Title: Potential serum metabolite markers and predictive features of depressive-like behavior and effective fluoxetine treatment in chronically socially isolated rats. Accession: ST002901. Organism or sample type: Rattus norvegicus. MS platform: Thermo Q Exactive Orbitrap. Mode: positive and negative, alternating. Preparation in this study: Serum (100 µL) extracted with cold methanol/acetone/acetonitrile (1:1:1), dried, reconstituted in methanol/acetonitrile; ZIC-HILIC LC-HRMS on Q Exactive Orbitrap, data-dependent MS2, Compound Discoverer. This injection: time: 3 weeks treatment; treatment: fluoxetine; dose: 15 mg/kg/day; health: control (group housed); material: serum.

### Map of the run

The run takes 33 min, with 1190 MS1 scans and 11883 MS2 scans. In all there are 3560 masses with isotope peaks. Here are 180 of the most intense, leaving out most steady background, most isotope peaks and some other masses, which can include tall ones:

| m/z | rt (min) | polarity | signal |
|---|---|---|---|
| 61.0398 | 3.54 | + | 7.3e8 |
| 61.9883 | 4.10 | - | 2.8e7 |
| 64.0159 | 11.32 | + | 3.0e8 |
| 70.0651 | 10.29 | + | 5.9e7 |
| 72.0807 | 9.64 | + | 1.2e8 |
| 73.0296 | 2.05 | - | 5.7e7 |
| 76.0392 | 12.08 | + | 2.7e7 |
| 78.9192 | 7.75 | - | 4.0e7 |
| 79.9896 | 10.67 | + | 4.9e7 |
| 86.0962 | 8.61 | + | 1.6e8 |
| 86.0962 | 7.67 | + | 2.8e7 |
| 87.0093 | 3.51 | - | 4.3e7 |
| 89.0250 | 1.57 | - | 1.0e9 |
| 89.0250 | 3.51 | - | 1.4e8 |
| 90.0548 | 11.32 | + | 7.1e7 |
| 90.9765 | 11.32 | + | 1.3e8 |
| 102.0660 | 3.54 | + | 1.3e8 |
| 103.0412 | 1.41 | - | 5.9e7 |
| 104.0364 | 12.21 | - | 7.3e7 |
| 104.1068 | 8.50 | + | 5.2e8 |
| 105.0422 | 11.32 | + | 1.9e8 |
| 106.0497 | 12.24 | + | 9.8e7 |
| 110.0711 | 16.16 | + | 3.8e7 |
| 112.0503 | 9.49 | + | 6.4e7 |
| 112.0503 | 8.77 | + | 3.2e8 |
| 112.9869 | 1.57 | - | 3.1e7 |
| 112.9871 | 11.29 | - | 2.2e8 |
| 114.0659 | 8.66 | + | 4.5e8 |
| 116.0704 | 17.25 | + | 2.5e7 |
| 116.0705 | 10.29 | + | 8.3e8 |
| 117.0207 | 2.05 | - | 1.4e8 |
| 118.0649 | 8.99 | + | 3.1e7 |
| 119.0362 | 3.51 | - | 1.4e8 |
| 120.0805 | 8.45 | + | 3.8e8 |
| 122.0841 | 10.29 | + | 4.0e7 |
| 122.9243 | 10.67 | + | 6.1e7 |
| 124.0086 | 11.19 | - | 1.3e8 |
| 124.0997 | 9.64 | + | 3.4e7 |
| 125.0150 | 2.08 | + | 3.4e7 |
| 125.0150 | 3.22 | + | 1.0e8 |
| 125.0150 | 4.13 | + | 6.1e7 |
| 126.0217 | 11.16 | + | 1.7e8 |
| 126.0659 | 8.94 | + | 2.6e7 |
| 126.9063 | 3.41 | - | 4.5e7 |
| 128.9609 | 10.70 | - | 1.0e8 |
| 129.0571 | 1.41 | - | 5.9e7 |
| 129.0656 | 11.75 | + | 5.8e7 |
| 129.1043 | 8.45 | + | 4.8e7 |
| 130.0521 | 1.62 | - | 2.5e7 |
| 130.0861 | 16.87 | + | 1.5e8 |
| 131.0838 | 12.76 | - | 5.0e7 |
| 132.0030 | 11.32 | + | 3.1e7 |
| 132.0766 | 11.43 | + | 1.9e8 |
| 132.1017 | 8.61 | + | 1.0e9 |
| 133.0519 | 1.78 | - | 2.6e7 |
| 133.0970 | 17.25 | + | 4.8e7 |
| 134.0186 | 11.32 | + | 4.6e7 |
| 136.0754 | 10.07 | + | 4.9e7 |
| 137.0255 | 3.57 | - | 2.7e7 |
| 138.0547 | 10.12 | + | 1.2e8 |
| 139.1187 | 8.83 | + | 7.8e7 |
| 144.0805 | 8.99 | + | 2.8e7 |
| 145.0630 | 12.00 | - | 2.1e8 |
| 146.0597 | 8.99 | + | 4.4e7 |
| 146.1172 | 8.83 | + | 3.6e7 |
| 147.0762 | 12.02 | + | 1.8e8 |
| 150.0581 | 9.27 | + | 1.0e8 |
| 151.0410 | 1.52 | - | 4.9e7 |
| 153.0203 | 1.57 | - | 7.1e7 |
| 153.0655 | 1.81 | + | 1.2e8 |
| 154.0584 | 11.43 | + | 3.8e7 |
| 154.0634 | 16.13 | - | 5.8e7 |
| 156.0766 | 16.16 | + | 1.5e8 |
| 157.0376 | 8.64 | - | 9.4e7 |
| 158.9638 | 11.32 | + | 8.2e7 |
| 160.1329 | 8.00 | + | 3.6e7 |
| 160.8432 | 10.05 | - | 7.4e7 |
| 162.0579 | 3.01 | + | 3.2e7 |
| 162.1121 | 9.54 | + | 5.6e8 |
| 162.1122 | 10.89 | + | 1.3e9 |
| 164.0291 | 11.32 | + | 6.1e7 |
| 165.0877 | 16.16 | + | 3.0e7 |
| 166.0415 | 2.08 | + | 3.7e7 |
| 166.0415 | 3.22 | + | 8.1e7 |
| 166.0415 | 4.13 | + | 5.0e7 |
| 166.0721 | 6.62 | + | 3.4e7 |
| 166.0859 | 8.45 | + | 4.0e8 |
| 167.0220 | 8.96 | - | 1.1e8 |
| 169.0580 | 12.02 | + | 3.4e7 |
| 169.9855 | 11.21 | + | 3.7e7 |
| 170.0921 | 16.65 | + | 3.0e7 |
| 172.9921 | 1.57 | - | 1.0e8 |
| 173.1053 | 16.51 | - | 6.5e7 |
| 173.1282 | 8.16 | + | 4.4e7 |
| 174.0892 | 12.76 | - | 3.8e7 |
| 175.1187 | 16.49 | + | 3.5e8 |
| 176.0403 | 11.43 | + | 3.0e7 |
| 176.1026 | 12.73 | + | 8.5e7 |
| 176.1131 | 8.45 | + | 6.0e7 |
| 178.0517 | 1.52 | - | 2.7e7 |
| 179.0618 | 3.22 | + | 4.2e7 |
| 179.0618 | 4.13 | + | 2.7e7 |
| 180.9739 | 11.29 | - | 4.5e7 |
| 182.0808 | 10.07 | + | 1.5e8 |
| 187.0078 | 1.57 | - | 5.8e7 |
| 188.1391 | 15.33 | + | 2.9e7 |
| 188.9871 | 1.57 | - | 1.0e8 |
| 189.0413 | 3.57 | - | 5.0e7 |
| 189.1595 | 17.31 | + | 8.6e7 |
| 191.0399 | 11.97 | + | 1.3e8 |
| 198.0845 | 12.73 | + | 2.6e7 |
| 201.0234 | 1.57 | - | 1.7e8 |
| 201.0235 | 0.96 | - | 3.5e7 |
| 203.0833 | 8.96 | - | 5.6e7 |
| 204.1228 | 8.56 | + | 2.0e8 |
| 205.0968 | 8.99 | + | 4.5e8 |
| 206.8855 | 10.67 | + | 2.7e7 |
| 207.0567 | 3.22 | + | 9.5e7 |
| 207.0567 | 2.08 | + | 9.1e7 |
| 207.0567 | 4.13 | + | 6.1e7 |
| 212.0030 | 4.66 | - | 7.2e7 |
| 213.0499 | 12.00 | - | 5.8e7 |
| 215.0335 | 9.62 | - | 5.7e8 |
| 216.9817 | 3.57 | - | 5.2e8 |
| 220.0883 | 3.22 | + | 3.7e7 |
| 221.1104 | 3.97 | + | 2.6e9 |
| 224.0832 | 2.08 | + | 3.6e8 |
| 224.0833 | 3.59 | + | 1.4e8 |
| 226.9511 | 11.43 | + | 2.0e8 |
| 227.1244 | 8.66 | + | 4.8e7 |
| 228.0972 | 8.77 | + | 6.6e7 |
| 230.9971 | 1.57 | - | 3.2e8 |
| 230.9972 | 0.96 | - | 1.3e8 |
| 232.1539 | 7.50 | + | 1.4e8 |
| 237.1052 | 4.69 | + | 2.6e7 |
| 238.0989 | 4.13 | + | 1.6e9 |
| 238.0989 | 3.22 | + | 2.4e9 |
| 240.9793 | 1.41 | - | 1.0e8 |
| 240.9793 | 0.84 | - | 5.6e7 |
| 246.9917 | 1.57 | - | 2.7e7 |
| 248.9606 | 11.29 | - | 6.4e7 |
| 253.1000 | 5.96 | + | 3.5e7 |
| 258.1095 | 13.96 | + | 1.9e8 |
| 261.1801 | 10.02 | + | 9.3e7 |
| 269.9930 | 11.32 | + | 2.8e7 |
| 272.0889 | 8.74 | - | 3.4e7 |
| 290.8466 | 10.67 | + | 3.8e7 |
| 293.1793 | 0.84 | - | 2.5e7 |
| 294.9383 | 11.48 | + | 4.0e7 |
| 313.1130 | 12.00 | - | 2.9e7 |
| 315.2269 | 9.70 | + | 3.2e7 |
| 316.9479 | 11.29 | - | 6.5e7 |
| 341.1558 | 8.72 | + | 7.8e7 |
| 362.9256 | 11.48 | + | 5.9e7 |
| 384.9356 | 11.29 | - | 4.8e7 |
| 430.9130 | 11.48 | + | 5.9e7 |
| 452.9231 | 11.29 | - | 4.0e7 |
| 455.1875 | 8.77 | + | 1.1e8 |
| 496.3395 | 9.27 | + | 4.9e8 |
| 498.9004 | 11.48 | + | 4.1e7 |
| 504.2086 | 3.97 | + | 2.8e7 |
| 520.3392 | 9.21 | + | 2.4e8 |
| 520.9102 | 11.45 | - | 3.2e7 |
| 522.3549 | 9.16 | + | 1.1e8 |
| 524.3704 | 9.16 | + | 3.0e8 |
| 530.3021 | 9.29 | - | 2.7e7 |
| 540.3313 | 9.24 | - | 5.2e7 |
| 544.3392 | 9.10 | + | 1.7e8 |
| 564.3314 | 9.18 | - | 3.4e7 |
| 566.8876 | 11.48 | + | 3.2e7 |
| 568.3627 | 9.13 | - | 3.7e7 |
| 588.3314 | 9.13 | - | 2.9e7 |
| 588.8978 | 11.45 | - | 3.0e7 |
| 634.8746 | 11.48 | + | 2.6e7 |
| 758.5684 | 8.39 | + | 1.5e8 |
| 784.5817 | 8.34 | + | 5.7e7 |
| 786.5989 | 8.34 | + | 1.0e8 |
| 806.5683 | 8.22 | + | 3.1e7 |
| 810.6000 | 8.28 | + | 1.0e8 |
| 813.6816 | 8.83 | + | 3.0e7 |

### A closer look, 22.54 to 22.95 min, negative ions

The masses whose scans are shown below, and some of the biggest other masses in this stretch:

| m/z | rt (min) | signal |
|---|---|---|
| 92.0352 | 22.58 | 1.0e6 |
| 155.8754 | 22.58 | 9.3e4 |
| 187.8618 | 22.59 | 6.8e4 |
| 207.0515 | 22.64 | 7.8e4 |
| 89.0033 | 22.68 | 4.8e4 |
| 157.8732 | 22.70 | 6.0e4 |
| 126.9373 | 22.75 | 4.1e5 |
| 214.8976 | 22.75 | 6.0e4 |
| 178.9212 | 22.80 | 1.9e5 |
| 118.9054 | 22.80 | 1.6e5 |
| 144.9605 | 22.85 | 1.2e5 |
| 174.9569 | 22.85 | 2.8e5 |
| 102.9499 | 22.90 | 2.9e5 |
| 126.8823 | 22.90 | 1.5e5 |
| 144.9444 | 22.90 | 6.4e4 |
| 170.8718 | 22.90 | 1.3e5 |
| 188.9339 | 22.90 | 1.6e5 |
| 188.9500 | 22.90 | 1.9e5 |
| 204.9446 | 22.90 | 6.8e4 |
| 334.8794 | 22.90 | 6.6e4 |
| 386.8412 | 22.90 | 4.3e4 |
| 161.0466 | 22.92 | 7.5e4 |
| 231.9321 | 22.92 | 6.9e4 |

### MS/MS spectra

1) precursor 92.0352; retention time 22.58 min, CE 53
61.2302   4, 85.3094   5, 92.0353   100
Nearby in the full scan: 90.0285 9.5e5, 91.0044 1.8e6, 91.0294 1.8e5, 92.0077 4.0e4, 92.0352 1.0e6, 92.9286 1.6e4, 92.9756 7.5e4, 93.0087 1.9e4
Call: Best ion formula, uncertain: C2H6NO3-. A better scan would help confirm this.

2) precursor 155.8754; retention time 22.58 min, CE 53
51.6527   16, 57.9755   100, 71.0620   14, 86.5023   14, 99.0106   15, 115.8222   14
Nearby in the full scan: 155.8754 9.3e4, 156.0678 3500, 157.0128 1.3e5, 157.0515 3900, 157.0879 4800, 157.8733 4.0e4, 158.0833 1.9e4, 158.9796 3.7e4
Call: Reads as inorganic or metal-containing ion. (p = 0.80)

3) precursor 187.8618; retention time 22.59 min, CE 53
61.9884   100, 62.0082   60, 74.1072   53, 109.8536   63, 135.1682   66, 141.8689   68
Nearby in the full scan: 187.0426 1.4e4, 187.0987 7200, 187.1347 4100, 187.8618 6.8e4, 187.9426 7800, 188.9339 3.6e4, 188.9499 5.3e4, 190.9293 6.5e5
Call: Reads as inorganic or metal-containing ion. A better scan would help confirm this. (p = 0.78)

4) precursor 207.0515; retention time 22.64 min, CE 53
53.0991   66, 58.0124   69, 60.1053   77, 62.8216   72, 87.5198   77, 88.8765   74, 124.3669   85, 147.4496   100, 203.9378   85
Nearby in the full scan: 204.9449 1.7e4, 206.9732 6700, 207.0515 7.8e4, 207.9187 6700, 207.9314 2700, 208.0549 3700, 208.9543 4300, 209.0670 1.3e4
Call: Best ion formula, uncertain: C8H7N4O3-. This ion alone may not settle the call. Much of the strong signal is not assigned to this ion.

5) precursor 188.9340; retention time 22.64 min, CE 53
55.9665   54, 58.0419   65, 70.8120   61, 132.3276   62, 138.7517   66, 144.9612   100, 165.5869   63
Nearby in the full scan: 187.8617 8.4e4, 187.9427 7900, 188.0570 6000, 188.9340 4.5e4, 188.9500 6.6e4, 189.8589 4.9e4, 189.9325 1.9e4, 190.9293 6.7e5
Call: Reads as inorganic or metal-containing ion. A better scan would help confirm this. (p = 0.78) The spectrum may be mixed.

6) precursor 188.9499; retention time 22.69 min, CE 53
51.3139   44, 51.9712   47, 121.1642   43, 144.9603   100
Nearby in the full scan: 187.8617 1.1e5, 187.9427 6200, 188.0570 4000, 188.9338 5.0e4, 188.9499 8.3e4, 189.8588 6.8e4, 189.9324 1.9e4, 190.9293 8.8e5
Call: Reads as inorganic or metal-containing ion. A better scan would help confirm this. (p = 0.78)

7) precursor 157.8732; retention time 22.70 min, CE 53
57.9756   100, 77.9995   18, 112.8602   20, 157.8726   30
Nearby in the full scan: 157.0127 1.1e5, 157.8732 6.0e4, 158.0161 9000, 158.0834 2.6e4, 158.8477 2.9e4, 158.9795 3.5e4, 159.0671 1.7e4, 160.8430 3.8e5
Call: Reads as inorganic or metal-containing ion. A better scan would help confirm this. (p = 0.78)

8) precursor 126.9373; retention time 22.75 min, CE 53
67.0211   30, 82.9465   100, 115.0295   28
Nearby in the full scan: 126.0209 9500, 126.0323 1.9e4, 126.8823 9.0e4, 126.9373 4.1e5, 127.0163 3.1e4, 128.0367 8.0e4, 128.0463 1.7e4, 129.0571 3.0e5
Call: Reads as inorganic or metal-containing ion. A better scan would help confirm this. (p = 0.78)

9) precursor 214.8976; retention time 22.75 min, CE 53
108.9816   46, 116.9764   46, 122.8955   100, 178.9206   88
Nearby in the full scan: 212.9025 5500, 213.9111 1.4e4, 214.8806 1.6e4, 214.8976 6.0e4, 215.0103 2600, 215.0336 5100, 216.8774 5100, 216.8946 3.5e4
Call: Reads as inorganic or metal-containing ion. (p = 0.65)

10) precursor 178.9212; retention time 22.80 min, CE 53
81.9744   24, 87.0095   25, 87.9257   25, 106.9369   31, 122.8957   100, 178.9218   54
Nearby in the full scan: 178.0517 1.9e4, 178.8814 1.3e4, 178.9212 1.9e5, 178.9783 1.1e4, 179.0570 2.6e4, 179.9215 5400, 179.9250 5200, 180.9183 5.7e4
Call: Reads as inorganic or metal-containing ion. (p = 0.80)

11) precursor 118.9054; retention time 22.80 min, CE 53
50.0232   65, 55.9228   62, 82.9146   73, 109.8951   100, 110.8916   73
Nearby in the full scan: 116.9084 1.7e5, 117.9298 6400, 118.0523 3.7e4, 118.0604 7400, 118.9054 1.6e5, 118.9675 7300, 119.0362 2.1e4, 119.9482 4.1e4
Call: Reads as inorganic or metal-containing ion. (p = 0.65)

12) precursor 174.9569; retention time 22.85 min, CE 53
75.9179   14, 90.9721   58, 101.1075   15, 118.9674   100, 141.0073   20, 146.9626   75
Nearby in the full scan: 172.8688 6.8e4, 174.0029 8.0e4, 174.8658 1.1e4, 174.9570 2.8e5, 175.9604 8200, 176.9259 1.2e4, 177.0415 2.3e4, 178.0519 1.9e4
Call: Likely calcium adduct ion: CaC3H3O6-. (p = 0.89)

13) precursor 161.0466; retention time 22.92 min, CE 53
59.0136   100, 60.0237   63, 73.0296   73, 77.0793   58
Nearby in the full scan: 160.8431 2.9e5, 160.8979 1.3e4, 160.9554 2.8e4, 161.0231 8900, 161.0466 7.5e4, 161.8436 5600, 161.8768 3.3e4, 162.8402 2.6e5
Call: Best ion formula, uncertain: C7H5N4O-. A better scan would help confirm this. The spectrum may be mixed.

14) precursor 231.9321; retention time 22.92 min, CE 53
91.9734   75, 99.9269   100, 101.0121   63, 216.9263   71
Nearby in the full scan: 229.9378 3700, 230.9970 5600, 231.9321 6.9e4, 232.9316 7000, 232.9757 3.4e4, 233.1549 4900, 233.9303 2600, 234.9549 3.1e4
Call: Reads as inorganic or metal-containing ion. (p = 0.65)

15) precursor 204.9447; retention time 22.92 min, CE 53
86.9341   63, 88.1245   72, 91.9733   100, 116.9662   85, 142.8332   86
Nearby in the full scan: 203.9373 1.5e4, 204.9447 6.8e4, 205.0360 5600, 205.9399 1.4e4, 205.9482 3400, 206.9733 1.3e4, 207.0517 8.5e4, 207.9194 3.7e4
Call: Reads as inorganic or metal-containing ion. (p = 0.65)

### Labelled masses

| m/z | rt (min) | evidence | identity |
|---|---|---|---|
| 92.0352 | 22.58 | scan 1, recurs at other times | tentatively C2H6NO3- (perhaps background, or a peak's tail) |
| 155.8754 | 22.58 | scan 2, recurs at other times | probably an inorganic or metal-containing ion (perhaps background, or a peak's tail) |
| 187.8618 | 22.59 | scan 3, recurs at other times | probably an inorganic or metal-containing ion (perhaps background, or a peak's tail) |
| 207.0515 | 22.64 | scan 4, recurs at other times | tentatively C8H7N4O3- (the spectrum may be mixed) (perhaps background, or a peak's tail) |
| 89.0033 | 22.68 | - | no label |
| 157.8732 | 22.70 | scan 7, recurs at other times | probably an inorganic or metal-containing ion (perhaps background, or a peak's tail) |
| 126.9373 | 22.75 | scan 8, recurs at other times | probably an inorganic or metal-containing ion (perhaps background, or a peak's tail) |
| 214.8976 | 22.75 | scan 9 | probably an inorganic or metal-containing ion |
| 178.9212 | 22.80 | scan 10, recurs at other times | probably an inorganic or metal-containing ion (perhaps background, or a peak's tail) |
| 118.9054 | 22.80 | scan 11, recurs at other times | probably an inorganic or metal-containing ion (perhaps background, or a peak's tail) |
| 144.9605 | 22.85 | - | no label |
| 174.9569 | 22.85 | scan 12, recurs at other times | probably a calcium adduct ion (perhaps background, or a peak's tail) |
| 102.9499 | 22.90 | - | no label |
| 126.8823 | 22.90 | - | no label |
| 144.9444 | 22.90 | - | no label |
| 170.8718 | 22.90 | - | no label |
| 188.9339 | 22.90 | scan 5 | probably an inorganic or metal-containing ion |
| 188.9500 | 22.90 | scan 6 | probably an inorganic or metal-containing ion |
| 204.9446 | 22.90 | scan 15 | probably an inorganic or metal-containing ion |
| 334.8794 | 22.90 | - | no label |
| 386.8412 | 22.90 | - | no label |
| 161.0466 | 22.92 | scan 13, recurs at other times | tentatively C7H5N4O- (the spectrum may be mixed) (perhaps background, or a peak's tail) |
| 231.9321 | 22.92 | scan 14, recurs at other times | probably an inorganic or metal-containing ion (perhaps background, or a peak's tail) |